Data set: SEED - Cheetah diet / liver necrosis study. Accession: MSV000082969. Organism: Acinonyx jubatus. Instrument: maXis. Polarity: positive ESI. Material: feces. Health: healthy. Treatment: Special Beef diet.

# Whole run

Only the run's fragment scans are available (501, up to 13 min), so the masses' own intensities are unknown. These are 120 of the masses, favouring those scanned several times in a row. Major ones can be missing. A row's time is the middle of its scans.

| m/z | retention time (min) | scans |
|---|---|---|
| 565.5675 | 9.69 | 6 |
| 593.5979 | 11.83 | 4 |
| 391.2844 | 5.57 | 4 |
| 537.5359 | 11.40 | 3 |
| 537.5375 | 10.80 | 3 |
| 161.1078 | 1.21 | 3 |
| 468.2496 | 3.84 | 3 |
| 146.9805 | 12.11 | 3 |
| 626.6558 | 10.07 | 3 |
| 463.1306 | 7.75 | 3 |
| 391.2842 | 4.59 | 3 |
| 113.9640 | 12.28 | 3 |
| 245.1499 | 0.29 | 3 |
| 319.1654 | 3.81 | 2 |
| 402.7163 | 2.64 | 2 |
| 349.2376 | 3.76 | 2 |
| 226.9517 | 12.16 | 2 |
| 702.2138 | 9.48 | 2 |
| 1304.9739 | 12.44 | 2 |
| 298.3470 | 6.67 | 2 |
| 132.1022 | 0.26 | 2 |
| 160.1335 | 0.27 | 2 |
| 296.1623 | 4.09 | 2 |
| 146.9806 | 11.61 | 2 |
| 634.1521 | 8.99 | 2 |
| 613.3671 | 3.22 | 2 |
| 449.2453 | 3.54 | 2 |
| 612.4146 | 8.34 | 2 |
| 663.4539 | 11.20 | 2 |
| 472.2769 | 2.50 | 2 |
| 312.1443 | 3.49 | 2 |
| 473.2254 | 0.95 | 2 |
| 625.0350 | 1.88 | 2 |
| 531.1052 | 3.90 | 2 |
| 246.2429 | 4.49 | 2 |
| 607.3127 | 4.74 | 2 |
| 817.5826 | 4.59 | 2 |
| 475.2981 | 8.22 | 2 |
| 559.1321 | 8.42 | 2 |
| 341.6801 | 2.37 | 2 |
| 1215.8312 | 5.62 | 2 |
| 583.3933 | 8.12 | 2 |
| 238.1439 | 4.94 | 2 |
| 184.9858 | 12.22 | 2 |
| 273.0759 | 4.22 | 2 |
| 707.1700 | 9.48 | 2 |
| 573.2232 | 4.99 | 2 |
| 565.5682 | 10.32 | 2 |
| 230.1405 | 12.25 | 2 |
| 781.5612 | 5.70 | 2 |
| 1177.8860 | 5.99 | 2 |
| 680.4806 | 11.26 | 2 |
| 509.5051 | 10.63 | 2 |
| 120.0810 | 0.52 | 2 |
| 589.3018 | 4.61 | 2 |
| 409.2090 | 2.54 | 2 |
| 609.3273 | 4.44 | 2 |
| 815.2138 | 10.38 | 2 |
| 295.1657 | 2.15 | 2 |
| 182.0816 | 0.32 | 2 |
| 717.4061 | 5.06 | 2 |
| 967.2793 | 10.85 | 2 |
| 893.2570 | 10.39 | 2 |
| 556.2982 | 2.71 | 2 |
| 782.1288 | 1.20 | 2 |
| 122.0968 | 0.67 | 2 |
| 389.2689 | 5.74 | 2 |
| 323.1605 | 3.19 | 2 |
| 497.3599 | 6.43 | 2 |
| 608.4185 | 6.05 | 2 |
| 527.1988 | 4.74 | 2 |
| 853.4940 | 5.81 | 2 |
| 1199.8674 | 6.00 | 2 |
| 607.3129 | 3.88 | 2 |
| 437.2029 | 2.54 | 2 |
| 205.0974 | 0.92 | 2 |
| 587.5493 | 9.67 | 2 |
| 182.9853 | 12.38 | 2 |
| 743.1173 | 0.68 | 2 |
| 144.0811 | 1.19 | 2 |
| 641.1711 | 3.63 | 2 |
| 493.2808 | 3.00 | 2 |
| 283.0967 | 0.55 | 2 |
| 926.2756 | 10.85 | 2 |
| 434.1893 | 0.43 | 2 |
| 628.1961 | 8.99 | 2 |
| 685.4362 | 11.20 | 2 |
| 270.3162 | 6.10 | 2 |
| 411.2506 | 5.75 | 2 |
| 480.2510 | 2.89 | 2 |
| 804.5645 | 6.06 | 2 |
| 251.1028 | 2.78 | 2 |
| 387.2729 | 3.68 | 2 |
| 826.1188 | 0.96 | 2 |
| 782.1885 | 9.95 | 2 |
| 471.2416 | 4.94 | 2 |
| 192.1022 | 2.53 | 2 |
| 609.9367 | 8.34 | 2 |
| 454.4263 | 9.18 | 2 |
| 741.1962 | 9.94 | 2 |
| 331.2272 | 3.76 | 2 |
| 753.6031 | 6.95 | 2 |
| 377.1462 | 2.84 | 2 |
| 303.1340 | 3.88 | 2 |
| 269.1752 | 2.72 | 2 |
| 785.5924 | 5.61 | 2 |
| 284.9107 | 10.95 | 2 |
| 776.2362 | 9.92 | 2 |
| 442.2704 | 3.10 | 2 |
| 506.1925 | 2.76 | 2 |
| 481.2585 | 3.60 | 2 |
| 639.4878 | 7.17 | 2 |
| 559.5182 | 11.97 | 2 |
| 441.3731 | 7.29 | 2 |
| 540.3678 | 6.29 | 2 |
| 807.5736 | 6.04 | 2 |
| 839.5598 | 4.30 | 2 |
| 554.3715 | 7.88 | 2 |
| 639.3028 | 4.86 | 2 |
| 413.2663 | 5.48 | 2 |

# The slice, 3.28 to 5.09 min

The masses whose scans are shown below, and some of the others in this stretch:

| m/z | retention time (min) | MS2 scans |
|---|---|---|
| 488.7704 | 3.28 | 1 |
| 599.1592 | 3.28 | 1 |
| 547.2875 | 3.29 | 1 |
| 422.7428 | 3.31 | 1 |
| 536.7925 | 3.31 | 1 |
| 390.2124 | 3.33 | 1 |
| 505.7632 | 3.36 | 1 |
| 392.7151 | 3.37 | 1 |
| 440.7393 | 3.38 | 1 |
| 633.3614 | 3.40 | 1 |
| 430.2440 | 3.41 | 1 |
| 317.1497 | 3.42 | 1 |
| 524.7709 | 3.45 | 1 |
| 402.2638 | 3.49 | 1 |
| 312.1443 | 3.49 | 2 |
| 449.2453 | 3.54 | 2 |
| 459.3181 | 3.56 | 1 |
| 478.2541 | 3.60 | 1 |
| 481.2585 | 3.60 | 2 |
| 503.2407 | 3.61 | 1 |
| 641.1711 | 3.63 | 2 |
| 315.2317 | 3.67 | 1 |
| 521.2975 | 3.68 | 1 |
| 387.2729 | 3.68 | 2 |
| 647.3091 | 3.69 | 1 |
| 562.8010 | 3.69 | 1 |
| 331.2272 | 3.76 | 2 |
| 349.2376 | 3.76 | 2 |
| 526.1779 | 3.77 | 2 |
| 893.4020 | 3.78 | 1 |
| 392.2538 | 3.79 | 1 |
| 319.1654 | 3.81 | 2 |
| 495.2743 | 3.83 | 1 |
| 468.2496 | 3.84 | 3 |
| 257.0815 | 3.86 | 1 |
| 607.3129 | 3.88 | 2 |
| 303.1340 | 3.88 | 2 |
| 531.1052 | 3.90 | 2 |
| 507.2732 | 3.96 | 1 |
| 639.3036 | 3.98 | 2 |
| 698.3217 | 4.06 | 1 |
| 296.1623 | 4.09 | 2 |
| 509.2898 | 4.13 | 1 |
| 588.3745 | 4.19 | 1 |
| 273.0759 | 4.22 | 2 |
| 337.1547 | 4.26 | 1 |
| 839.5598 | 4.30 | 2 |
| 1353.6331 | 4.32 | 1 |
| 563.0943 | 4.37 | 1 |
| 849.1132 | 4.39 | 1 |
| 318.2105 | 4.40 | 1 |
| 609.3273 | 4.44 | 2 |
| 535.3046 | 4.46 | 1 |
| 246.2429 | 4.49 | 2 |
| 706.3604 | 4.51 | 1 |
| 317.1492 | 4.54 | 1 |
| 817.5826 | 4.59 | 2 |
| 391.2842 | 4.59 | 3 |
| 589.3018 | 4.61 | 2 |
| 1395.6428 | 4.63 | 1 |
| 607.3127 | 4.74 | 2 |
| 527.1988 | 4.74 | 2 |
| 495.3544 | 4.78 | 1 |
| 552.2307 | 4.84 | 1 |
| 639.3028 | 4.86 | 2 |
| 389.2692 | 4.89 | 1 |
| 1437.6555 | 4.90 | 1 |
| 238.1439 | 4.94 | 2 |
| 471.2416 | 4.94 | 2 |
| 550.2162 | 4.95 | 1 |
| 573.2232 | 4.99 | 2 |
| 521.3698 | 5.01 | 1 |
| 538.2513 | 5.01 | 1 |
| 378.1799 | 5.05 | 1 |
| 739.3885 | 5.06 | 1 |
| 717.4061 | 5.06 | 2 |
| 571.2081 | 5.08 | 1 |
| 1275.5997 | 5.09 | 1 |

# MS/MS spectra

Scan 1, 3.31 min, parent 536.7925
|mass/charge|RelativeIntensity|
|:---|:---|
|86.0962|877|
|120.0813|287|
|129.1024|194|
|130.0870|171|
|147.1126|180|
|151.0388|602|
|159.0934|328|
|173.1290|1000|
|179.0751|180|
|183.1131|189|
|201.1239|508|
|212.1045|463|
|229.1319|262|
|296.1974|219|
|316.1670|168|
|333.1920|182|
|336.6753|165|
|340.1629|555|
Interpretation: Small ions: 173.1290 C8H17N2O2+, 147.1126 C6H15N2O2+, 130.0870 C6H12NO2+, 129.1024 C6H13N2O+, 120.0813 C8H10N+, 86.0962 C5H12N+.

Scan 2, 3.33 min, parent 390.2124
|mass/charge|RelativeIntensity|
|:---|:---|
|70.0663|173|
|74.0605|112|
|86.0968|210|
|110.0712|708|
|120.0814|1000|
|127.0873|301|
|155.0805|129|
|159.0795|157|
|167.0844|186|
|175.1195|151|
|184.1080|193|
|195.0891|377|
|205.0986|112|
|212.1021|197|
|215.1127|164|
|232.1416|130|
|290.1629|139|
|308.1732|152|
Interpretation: Small ions: 127.0873 C6H11N2O+, 120.0814 C8H10N+, 110.0712 C5H8N3+, 86.0968 C5H12N+, 74.0605 C3H8NO+.

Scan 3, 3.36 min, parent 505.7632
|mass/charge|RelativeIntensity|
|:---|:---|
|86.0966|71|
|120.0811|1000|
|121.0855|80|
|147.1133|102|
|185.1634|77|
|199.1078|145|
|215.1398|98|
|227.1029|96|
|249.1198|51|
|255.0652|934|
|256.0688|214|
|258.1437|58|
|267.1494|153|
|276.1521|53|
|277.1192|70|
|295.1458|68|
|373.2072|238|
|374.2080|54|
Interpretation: Small ions: 147.1133 C6H15N2O2+, 120.0811 C8H10N+, 86.0966 C5H12N+.

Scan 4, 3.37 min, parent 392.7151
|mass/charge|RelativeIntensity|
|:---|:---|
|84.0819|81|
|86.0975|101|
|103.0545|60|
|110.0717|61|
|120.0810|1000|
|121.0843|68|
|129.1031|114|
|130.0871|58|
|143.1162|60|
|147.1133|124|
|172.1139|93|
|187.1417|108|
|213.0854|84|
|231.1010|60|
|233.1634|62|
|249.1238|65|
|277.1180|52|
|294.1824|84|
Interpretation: Small ions: 147.1133 C6H15N2O2+, 130.0871 C6H12NO2+, 129.1031 C6H13N2O+, 120.0810 C8H10N+, 103.0545 C8H7+.

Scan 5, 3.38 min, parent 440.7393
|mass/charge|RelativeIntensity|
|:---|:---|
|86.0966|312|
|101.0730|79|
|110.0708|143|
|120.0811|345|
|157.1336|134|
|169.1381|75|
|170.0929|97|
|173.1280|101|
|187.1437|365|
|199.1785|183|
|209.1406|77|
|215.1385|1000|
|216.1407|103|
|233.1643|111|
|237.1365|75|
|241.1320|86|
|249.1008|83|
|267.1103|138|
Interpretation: Small ions: 120.0811 C8H10N+, 110.0708 C5H8N3+, 86.0966 C5H12N+.

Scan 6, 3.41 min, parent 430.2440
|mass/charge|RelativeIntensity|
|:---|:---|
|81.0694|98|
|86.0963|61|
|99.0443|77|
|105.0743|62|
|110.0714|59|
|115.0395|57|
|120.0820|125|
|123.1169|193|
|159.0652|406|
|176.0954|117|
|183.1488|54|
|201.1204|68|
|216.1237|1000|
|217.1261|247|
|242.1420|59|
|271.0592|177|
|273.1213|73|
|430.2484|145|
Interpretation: [M+H]+ of C21H35NO8, probably COC(=O)CCC(=O)OCCN1C(C)(C)CC(OC(=O)CCC(=O)OC)CC1(C)C. Estimated probability 0.75.
Structure candidates for C21H35NO8 [M+H]+, most likely first: COC(=O)CCC(=O)OCCN1C(C)(C)CC(OC(=O)CCC(=O)OC)CC1(C)C, p=75% | none of these, p=25%
Fragment ions: 430.2484 = C21H36NO8+ precursor | 216.1237 = C10H18NO4+ | 159.0652 = C7H11O4+ (*CCOC(=O)CCC(=O)OC) | 123.1169 = C9H15+ | 115.0395 = C5H7O3+ (*C(=O)CCC(=O)OC) | 99.0443 = C5H7O2+ | 86.0963 = C5H12N+ | 81.0694 = C6H9+

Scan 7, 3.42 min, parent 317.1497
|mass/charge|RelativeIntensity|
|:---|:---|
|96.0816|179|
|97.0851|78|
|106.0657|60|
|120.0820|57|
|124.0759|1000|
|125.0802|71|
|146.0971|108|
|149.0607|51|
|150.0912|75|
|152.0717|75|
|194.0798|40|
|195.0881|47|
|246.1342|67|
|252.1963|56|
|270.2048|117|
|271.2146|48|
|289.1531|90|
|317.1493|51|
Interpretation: Small ions: 146.0971 C10H12N+, 124.0759 C7H10NO+, 106.0657 C7H8N+, 96.0816 C6H10N+.

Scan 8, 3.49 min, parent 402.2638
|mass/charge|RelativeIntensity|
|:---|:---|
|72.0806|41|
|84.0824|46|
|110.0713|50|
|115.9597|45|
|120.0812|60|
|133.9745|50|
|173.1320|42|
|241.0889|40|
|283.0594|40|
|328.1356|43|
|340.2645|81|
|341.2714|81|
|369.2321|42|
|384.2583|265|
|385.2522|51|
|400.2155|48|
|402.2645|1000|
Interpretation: Best ion formula, uncertain: C24H36NO4+.

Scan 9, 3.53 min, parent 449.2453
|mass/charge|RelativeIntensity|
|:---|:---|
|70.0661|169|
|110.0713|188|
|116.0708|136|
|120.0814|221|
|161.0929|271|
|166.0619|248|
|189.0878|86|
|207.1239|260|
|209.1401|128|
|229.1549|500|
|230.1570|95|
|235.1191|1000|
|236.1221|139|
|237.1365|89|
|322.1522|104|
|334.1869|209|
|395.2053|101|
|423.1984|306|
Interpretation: Probably not a sample metabolite as such: magnesium adduct ion, MgC17H37N4O8+. Estimated probability 0.81.

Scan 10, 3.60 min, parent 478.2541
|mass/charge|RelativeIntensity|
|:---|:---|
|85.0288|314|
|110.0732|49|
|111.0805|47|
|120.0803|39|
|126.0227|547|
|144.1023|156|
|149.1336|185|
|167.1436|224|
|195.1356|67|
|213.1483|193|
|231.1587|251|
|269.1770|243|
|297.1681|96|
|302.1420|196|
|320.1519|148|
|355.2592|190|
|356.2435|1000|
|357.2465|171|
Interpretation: Small ions: 167.1436 C11H19O+, 144.1023 C7H14NO2+, 85.0288 C4H5O2+.

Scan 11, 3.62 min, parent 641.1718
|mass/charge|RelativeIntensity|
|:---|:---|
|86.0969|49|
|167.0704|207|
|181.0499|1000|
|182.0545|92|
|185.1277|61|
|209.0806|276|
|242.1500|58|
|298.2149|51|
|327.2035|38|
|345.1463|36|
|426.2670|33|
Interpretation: Best ion formula, uncertain: C28H33O17+. Estimated probability 0.67.
Fragment ions: 209.0806 = C11H13O4+ | 181.0499 = C9H9O4+ | 167.0704 = C9H11O3+

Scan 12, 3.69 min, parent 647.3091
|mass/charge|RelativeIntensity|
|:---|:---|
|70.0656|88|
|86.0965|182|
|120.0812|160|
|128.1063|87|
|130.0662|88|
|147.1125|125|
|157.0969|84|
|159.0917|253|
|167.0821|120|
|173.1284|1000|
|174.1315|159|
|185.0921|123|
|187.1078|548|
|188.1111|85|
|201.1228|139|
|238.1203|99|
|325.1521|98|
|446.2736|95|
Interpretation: Small ions: 167.0821 C8H11N2O2+, 159.0917 C10H11N2+, 147.1125 C6H15N2O2+, 120.0812 C8H10N+, 86.0965 C5H12N+, 70.0656 C4H8N+.

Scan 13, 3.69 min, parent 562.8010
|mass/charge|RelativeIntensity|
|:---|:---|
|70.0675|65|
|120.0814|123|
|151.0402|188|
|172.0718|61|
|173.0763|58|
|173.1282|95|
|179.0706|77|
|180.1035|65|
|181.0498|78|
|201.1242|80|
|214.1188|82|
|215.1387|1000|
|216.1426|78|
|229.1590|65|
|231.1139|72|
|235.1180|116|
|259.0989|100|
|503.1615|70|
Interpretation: Small ions: 172.0718 C6H10N3O3+, 120.0814 C8H10N+.

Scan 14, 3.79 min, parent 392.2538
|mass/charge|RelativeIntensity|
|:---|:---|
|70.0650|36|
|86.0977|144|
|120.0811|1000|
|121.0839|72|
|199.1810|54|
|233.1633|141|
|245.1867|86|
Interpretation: [M+H]+ of C21H33N3O4; a weak lead is Phe-Leu-Ile, CCC(C)C(NC(=O)C(CC(C)C)NC(=O)C(N)Cc1ccccc1)C(=O)O or something close to it. Estimated probability 0.52. Likely class: Polypeptides.
Fragment ions: 245.1867 = C12H25N2O3+ | 199.1810 = C11H23N2O+ | 120.0811 = C8H10N+

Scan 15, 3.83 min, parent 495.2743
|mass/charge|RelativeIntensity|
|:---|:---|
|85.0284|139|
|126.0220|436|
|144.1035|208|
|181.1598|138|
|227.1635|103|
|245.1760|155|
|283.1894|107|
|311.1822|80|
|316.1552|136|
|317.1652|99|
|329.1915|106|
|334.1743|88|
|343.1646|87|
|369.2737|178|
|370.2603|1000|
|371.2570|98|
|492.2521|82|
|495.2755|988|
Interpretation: C22H43N2O8S+; most likely C22H42N2O8S as [M+H]+. No structure assigned. Estimated probability 0.84.
Structure candidates for C22H42N2O8S [M+H]+, most likely first: C[N+](C)(C)CC(CC(=O)[O-])OC(=O)CCCCCCCCCCCC(=O)NCCS(=O)(=O)O (in silico), p=21% | none of these, p=79%
Fragment ions: 495.2755 = C22H43N2O8S+ precursor | 370.2603 = C20H36NO5+ | 329.1915 = C12H29N2O8+ | 311.1822 = C12H27N2O7+ | 245.1760 = C13H25O4+ | 181.1598 = C12H21O+ | 126.0220 = C2H8NO3S+ | 85.0284 = C4H5O2+

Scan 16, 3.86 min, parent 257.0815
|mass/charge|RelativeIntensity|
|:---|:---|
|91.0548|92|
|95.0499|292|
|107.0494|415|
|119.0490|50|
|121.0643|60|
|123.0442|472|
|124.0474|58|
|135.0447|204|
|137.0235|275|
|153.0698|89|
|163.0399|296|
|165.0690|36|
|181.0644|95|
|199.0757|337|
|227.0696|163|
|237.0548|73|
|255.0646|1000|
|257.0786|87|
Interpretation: [M+H]+ of C15H12O4, probably Dihydrodaidzein, O=C1c2ccc(O)cc2OCC1c1ccc(O)cc1. Estimated probability 0.78. Likely class: Isoflavonoids.
Structure candidates for C15H12O4 [M+H]+, most likely first: Dihydrodaidzein, O=C1c2ccc(O)cc2OCC1c1ccc(O)cc1, p=78% | isoliquiritigenin, O=C(C=Cc1ccc(O)cc1)c1ccc(O)cc1O, p=4% | 5-hydroxy-3-(4-hydroxyphenyl)-2,3-dihydrochromen-4-one, O=C1c2c(O)cccc2OCC1c1ccc(O)cc1, p=3% | none of these, p=15%
Fragment ions: 257.0786 = C15H13O4+ precursor | 227.0696 = C14H11O3+ (CH2O lost) | 199.0757 = C13H11O2+ (C2H2O2 lost) | 181.0644 = C13H9O+ (C2H4O3 lost) | 163.0399 = C9H7O3+ (*C1COc2cc(O)ccc2C1=O) | 153.0698 = C12H9+ | 137.0235 = C7H5O3+ | 135.0447 = C8H7O2+ | 123.0442 = C7H7O2+ | 121.0643 = C8H9O+ | 119.0490 = C8H7O+ | 107.0494 = C7H7O+ | 95.0499 = C6H7O+ (*c1ccc(O)cc1) | 91.0548 = C7H7+ benzyl/tropylium

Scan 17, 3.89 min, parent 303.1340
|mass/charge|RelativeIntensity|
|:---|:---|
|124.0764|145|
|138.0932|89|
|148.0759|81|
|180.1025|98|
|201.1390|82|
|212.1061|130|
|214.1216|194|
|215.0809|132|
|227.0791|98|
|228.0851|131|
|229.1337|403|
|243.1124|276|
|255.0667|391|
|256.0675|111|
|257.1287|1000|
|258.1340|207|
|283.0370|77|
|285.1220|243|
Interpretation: C16H19N2O4+; most likely C16H18N2O4 as [M+H]+. No structure assigned. This scan alone may not settle the call. Estimated probability 0.75.
Fragment ions: 257.1287 = C15H17N2O2+ (CH2O2 lost) | 243.1124 = C14H15N2O2+ (C2H4O2 lost) | 229.1337 = C14H17N2O+ (C2H2O3 lost) | 215.0809 = C12H11N2O2+ (C4H8O2 lost) | 201.1390 = C13H17N2+ | 180.1025 = C10H14NO2+ | 148.0759 = C9H10NO+ | 124.0764 = C7H10NO+

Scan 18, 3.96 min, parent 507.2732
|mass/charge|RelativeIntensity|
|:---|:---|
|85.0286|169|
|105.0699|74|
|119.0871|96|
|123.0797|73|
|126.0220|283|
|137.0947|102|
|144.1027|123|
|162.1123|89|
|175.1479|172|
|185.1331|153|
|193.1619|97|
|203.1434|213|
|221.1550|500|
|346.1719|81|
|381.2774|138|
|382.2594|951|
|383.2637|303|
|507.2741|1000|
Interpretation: Best ion formula, uncertain: C23H43N2O8S+. Estimated probability 0.51.
Fragment ions: 507.2741 = C23H43N2O8S+ precursor | 382.2594 = C21H36NO5+ | 221.1550 = C14H21O2+ | 203.1434 = C14H19O+ | 185.1331 = C14H17+ | 175.1479 = C13H19+ | 162.1123 = C7H16NO3+ | 144.1027 = C7H14NO2+ | 126.0220 = C2H8NO3S+ | 123.0797 = C8H11O+ | 105.0699 = C8H9+ | 85.0286 = C4H5O2+

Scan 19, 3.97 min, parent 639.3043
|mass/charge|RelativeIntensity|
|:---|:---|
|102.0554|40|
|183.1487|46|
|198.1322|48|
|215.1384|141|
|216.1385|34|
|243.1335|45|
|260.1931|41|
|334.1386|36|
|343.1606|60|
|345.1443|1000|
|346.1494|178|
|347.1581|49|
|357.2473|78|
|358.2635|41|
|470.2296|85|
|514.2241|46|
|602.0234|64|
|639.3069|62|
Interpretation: C33H43N4O9+; most likely C33H42N4O9 as [M+H]+. No structure assigned. Estimated probability 0.72. Likely class: Tetrapyrroles and derivatives. This scan alone may not settle the call.
Fragment ions: 639.3069 = C33H43N4O9+ precursor | 514.2241 = C31H32NO6+ | 470.2296 = C25H32N3O6+ | 345.1443 = C18H21N2O5+ | 343.1606 = C14H23N4O6+ | 243.1335 = C11H19N2O4+ | 183.1487 = C10H19N2O+ | 102.0554 = C4H8NO2+

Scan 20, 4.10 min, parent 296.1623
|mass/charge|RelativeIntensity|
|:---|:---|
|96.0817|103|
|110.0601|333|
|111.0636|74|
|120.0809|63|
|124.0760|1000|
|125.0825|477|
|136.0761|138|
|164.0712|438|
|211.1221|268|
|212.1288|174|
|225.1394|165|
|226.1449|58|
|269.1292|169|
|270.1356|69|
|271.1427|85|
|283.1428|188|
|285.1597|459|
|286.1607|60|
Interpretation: Small ions: 136.0761 C8H10NO+, 125.0825 C5H9N4+, 124.0760 C7H10NO+, 120.0809 C8H10N+, 110.0601 C6H8NO+.

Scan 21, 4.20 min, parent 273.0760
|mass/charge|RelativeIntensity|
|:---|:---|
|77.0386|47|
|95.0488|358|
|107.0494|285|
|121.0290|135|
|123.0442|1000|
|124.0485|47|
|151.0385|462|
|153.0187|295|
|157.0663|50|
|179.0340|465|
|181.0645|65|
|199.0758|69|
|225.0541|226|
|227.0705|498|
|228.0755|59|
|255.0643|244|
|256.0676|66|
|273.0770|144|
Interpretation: [M+H]+ of C15H12O5; best candidate, uncertain: BIDD:ER0071, O=C1c2c(O)cc(O)cc2OCC1c1ccc(O)cc1. Estimated probability 0.51. Likely class: Isoflavonoids.
Structure candidates for C15H12O5 [M+H]+, most likely first: BIDD:ER0071, O=C1c2c(O)cc(O)cc2OCC1c1ccc(O)cc1, p=51% | 6-Hydroxydihydrodaidzein, O=C1c2cc(O)c(O)cc2OCC1c1ccc(O)cc1, p=18% | 8-Hydroxydihydrodaidzein, O=C1c2ccc(O)c(O)c2OCC1c1ccc(O)cc1, p=5% | 7,8-dihydroxy-3-(4-hydroxyphenyl)-3,4-dihydrochromen-2-one, O=C1Oc2c(ccc(O)c2O)CC1c1ccc(O)cc1, p=4% | none of these, p=22%
Fragment ions: 273.0770 = C15H13O5+ precursor | 227.0705 = C14H11O3+ (CH2O2 lost) | 225.0541 = C14H9O3+ (CH4O2 lost) | 199.0758 = C13H11O2+ (C2H2O3 lost) | 181.0645 = C13H9O+ (C2H4O4 lost) | 179.0340 = C9H7O4+ (C6H6O lost) | 153.0187 = C7H5O4+ | 151.0385 = C8H7O3+ | 123.0442 = C7H7O2+ | 121.0290 = C7H5O2+ | 107.0494 = C7H7O+ | 95.0488 = C6H7O+ | 77.0386 = C6H5+

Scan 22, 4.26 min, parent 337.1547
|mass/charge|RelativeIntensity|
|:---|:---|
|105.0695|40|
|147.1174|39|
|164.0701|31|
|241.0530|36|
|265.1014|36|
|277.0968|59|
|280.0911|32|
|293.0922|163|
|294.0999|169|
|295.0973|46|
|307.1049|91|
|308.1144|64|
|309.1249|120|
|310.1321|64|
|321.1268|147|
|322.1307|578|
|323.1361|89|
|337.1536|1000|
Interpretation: C20H21N2O3+; most likely C20H20N2O3 as [M+H]+. No structure assigned. Estimated probability 0.76.
Fragment ions: 337.1536 = C20H21N2O3+ precursor | 322.1307 = C19H18N2O3+• | 310.1321 = C18H18N2O3+• | 309.1249 = C18H17N2O3+ (C2H4 lost) | 294.0999 = C17H14N2O3+• | 293.0922 = C17H13N2O3+ (C3H8 lost) | 277.0968 = C17H13N2O2+ (C3H8O lost) | 164.0701 = C9H10NO2+ | 147.1174 = C11H15+ | 105.0695 = C8H9+

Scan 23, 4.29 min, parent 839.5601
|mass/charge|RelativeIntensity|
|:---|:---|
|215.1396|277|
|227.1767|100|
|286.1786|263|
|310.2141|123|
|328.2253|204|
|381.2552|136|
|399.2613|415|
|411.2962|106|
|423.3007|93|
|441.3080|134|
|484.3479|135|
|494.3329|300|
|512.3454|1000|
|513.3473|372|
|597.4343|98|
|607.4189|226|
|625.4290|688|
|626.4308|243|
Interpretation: Best ion formula, uncertain: C48H80NaO10+. This scan alone may not settle the call. Estimated probability 0.66.
Structure candidates for C24H40O5 [2M+Na]+, most likely first: cholic acid, CC(CCC(=O)O)C1CCC2C3C(O)CC4CC(O)CCC4(C)C3CC(O)C12C, p=13% | 3a,4b,12a-Trihydroxy-5b-cholanoic acid, CC(CCC(=O)O)C1CCC2C3CCC4C(O)C(O)CCC4(C)C3CC(O)C12C, p=3% | none of these, p=84%
Fragment ions: 625.4290 = C33H62NaO9+ | 597.4343 = C32H62NaO8+ | 441.3080 = C21H45O9+ | 411.2962 = C20H43O8+ | 399.2613 = C18H39O9+ | 310.2141 = C18H30O4+•

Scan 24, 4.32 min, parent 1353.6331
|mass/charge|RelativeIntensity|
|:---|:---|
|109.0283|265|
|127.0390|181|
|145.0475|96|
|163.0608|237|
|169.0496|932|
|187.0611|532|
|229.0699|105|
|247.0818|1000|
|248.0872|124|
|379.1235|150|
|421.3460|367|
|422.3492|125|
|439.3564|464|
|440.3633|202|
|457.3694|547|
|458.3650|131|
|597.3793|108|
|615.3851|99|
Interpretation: C63H101O31+; most likely C63H100O31 as [M+H]+. No structure assigned. Estimated probability 0.89. Likely class: Organooxygen compounds.
Structure candidates for C63H100O31 [M+H]+, most likely first: CC(=O)OCC1OC(OC2C(O)COC(OC3C(O)C(C)(C)CC4C5=CCC6C7(C)CCC(OC8OC(C(=O)O)C(O)C(O)C8OC8OC(CO)C(O)C(O)C8OC8OC(CO)C(O)C(O)C8O)C(C)(CO)C7CCC6(C)C5(C)CCC43C)C2O)C(O)C(O)C1OC(C)=O (in silico), p=7% | CC(=O)OCC1OC(OC2C(O)COC(OC3C(O)C(C)(C)CC4C5=CCC6C7(C)CCC(OC8OC(C(=O)O)C(O)C(O)C8OC8OC(CO)C(O)C(O)C8OC8OC(CO)C(O)C(O)C8O)C(C)(CO)C7CCC6(C)C5(C)CCC43C)C2O)C(O)C(OC(C)=O)C1O (in silico), p=5% | none of these, p=88%
Fragment ions: 457.3694 = C30H49O3+ | 439.3564 = C30H47O2+ | 421.3460 = C30H45O+ | 379.1235 = C15H23O11+ | 247.0818 = C10H15O7+ | 187.0611 = C8H11O5+ | 169.0496 = C8H9O4+ | 163.0608 = C6H11O5+ | 127.0390 = C6H7O3+ | 109.0283 = C6H5O2+

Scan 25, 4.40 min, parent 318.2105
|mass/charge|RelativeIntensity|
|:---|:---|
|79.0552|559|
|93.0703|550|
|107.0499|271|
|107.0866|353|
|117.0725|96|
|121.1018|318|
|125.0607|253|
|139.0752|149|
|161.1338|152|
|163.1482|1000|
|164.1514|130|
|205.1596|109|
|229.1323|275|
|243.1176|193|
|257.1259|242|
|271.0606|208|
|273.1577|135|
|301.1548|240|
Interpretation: Small ions: 107.0499 C7H7O+, 93.0703 C7H9+.

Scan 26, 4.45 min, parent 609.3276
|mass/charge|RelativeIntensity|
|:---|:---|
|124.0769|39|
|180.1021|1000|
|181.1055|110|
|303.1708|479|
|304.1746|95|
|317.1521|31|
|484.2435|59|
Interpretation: C33H45N4O7+; most likely C33H44N4O7 as [M+H]+. No structure assigned. Estimated probability 0.87.
Fragment ions: 484.2435 = C26H34N3O6+ | 303.1708 = C17H23N2O3+ | 180.1021 = C10H14NO2+

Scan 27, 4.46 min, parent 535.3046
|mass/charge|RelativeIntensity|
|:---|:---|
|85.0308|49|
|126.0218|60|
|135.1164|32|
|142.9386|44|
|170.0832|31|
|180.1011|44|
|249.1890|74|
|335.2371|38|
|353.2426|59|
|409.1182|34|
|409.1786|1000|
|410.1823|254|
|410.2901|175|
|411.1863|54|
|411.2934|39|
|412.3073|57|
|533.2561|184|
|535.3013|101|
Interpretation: C25H47N2O8S+; most likely C25H46N2O8S as [M+H]+. No structure assigned. This scan alone may not settle the call. Estimated probability 0.76.
Structure candidates for C25H46N2O8S [M+H]+, most likely first: C[N+](C)(C)CC(CC(=O)[O-])OC(=O)CCCCCCCC=CCCCCCC(=O)NCCS(=O)(=O)O (in silico), p=16% | none of these, p=84%
Fragment ions: 535.3013 = C25H47N2O8S+ precursor | 412.3073 = C23H42NO5+ | 410.2901 = C23H40NO5+ | 353.2426 = C19H33N2O4+ | 249.1890 = C13H29O2S+ | 126.0218 = C2H8NO3S+

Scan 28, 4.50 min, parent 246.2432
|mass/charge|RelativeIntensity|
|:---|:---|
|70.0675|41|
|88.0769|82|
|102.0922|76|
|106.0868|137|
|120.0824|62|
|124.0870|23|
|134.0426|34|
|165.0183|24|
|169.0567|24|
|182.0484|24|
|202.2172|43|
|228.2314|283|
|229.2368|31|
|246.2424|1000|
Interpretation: Ion formula C14H32NO2+; adduct and structure open. This scan alone may not settle the call.

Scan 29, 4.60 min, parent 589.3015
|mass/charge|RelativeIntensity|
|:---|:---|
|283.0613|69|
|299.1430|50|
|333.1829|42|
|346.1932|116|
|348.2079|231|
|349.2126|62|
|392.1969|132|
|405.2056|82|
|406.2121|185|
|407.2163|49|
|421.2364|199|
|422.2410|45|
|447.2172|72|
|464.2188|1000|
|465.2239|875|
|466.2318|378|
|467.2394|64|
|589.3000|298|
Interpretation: C33H41N4O6+; most likely C33H40N4O6 as [M+H]+. No structure assigned. Estimated probability 0.87. Likely class: Tetrapyrroles and derivatives.
Structure candidates for C33H40N4O6 [M+H]+, most likely first: CC=C1C(=CC2=NC(=Cc3[nH]c(CC4NC(=O)C(CC)=C4C)c(C)c3CCC(=O)O)C(CCC(=O)O)=C2C)NC(=O)C1C (in silico), p=13% | none of these, p=87%
Fragment ions: 589.3000 = C33H41N4O6+ precursor | 464.2188 = C26H30N3O5+ | 447.2172 = C28H31O5+ | 406.2121 = C24H28N3O3+ | 392.1969 = C23H26N3O3+ | 348.2079 = C22H26N3O+ | 333.1829 = C18H25N2O4+ | 299.1430 = C22H19O+

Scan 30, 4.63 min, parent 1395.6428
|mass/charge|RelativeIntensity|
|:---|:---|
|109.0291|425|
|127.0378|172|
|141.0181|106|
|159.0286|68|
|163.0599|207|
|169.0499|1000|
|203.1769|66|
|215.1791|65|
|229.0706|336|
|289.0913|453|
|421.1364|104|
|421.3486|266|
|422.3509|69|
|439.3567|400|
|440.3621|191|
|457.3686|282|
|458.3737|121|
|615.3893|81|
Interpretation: Small ions: 109.0291 C6H5O2+.

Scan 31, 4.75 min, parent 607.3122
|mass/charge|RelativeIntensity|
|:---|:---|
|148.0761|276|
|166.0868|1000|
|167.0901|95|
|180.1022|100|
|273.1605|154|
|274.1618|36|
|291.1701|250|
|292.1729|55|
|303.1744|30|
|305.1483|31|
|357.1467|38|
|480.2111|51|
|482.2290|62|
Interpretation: C33H43N4O7+; most likely C33H42N4O7 as [M+H]+. No structure assigned. Estimated probability 0.72. Likely class: Tetrapyrroles and derivatives.
Fragment ions: 482.2290 = C26H32N3O6+ | 291.1701 = C16H23N2O3+ | 273.1605 = C16H21N2O2+ | 180.1022 = C10H14NO2+ | 166.0868 = C9H12NO2+ | 148.0761 = C9H10NO+

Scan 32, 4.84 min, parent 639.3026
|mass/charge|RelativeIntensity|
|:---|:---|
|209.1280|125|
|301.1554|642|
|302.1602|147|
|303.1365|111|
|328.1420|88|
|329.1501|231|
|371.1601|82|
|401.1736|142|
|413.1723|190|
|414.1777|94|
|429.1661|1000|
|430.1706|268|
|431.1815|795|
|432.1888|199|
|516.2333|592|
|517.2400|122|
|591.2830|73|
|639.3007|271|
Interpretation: Ranked ion formulas (unconfirmed): C33H43N4O9+ 0.26.

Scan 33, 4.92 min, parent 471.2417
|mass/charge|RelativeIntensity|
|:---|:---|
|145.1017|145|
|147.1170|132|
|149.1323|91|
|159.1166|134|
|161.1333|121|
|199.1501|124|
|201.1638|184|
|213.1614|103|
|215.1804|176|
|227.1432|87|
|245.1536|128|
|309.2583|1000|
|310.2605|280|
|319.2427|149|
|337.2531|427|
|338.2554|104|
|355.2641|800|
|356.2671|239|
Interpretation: C24H39O7S+; most likely C24H38O7S as [M+H]+. No structure assigned.

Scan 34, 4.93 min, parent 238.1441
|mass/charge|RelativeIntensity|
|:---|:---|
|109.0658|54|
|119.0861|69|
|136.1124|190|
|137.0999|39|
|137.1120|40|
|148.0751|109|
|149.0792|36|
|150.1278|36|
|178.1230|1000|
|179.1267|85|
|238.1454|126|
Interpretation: C13H20NO3+; most likely C13H19NO3 as [M+H]+. No structure assigned. Estimated probability 0.86.
Fragment ions: 238.1454 = C13H20NO3+ precursor | 178.1230 = C11H16NO+ (C2H4O2 lost) | 148.0751 = C9H10NO+ (C4H10O2 lost) | 136.1124 = C9H14N+ | 119.0861 = C9H11+ | 109.0658 = C7H9O+

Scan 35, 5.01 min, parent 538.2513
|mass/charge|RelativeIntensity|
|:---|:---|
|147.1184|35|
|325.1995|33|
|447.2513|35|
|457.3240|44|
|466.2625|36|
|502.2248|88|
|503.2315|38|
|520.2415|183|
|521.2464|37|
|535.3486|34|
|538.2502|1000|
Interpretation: Best ion formula, uncertain: C30H34F2N3O4+. This scan alone may not settle the call. Estimated probability 0.87.
Structure candidates for C30H33F2N3O4 [M+H]+, most likely first: CC(C)(O)c1ccc(CN2CCC(c3ccc4ncc(C5CCC(=O)NC5=O)cc4c3F)C(C)(O)C2)cc1F, p=26% | Cc1cccc(C(F)F)c1Oc1ccc(C(C)(C)O)cc1-c1cn(C)c(=O)c2[nH]c(C(=O)NC(C)(C)C)cc12, p=6% | Cc1cc(F)cc(C)c1Oc1ccc(C(C)(O)CF)cc1-c1cn(C)c(=O)c2[nH]c(C(=O)NC(C)(C)C)cc12, p=3% | none of these, p=65%
Fragment ions: 538.2502 = C30H34F2N3O4+ precursor | 520.2415 = C30H32F2N3O3+ (H2O lost) | 502.2248 = C30H31FN2O4+• | 447.2513 = C27H33N3O3+• | 325.1995 = C19H27F2O2+ | 147.1184 = C8H16FO+

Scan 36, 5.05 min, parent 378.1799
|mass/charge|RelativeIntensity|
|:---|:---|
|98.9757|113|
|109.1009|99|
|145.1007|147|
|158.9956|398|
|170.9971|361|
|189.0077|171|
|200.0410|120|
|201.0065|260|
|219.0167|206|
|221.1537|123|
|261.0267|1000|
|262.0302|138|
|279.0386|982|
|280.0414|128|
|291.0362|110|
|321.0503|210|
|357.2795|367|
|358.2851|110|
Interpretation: Small ions: 109.1009 C8H13+.

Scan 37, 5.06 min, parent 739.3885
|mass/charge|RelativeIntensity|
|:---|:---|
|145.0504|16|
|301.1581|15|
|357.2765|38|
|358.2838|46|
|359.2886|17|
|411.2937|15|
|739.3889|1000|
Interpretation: C36H60NaO14+; most likely C36H60O14 as [M+Na]+. No structure assigned. Estimated probability 0.77. Likely class: Steroids and steroid derivatives. Another ion of the same compound would help confirm this.
Fragment ions: 739.3889 = C36H60NaO14+ precursor | 357.2765 = C22H38NaO2+ | 145.0504 = C6H9O4+

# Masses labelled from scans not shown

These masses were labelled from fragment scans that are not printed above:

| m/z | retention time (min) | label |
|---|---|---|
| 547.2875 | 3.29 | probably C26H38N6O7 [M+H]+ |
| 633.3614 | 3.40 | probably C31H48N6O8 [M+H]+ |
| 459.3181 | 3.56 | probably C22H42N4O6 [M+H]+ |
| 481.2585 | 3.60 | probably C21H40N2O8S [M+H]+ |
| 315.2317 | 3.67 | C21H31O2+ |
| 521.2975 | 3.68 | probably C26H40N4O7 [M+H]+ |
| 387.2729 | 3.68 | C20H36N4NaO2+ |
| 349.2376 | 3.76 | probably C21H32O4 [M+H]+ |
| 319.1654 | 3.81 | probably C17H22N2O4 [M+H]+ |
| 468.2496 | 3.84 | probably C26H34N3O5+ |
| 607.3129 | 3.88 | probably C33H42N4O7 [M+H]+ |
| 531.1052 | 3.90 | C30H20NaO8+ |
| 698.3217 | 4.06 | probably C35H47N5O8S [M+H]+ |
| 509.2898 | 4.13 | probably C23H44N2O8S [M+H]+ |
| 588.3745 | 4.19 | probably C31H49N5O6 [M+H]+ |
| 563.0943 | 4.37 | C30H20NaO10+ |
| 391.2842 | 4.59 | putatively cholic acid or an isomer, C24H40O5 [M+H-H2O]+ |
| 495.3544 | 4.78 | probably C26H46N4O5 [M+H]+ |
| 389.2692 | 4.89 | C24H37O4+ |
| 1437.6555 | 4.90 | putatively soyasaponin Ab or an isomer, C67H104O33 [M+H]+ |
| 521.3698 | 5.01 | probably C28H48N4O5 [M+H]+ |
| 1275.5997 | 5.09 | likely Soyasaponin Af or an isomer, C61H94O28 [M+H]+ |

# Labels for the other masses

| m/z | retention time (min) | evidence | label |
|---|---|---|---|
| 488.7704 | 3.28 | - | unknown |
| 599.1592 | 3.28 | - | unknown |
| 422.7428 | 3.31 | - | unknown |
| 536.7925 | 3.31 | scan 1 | unknown |
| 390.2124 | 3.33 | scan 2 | unknown |
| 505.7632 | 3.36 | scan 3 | unknown |
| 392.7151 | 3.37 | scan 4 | unknown |
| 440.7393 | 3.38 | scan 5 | unknown |
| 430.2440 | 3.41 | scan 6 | likely COC(=O)CCC(=O)OCCN1C(C)(C)CC(OC(=O)CCC(=O)OC)CC1(C)C, C21H35NO8 [M+H]+, usually a lab contaminant |
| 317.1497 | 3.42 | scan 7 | unknown |
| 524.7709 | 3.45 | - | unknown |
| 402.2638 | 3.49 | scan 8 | tentatively C24H36NO4+ |
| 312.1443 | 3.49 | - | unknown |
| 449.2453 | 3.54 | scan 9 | probably a magnesium adduct ion |
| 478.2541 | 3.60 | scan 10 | unknown |
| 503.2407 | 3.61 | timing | probably [M+Na]+ of the molecule that gives 481.2585 (C21H40N2O8S) |
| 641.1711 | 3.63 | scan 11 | tentatively C28H33O17+ |
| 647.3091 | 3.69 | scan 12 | unknown |
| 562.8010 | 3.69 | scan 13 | unknown |
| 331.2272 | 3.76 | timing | probably [M+H-H2O]+ of the molecule that gives 349.2376 (C21H32O4) |
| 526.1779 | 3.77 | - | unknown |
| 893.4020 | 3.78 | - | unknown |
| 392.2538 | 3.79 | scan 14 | tentatively Phe-Leu-Ile or an isomer, C21H33N3O4 [M+H]+ |
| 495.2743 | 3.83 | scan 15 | probably C22H42N2O8S [M+H]+ |
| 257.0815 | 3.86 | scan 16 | likely Dihydrodaidzein, C15H12O4 [M+H]+ |
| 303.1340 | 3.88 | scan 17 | probably C16H18N2O4 [M+H]+ |
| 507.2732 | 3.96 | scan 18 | tentatively C23H43N2O8S+ |
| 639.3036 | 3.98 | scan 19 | probably C33H42N4O9 [M+H]+ |
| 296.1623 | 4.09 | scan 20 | unknown |
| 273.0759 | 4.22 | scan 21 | tentatively BIDD:ER0071, C15H12O5 [M+H]+ |
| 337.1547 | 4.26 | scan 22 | probably C20H20N2O3 [M+H]+ |
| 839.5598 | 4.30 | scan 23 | tentatively C48H80NaO10+ |
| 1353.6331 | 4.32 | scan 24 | probably C63H100O31 [M+H]+ |
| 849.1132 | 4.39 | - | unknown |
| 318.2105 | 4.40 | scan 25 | unknown |
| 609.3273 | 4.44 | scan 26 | probably C33H44N4O7 [M+H]+ |
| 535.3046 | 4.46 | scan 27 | probably C25H46N2O8S [M+H]+ |
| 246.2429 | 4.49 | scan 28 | probably C14H32NO2+ |
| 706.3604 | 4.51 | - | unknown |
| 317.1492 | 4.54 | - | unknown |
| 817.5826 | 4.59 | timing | probably [2M+H]+ of the molecule that gives 391.2842 (putatively cholic acid or an isomer) |
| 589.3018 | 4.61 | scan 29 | probably C33H40N4O6 [M+H]+ |
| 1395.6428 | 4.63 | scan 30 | unknown |
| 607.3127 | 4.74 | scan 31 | probably C33H42N4O7 [M+H]+ |
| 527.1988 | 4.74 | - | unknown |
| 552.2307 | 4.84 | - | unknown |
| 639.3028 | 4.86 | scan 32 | unknown |
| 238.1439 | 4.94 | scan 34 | probably C13H19NO3 [M+H]+ |
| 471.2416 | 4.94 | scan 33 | probably C24H38O7S [M+H]+ |
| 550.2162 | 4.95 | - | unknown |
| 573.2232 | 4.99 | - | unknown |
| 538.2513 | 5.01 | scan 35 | tentatively C30H34F2N3O4+ |
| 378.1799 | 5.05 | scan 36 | unknown |
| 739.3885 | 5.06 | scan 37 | probably C36H60O14 [M+Na]+ |
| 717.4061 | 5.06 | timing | probably [M+H]+ of the molecule that gives 739.3885 (C36H60O14) |
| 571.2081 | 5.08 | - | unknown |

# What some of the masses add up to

- At 3.60 min, 2 masses probably come from one molecule, C21H40N2O8S: 481.2585 [M+H]+ and 503.2407 [M+Na]+.
- At 3.76 min, 2 masses probably come from one molecule, C21H32O4: 349.2376 [M+H]+ and 331.2272 [M+H-H2O]+.
- At 4.59 min, 2 masses probably come from one molecule, putatively cholic acid or an isomer (C24H40O5): 391.2842 [M+H-H2O]+ and 817.5826 [2M+H]+.
- At 5.06 min, 2 masses probably come from one molecule, C36H60O14: 739.3885 [M+Na]+ and 717.4061 [M+H]+.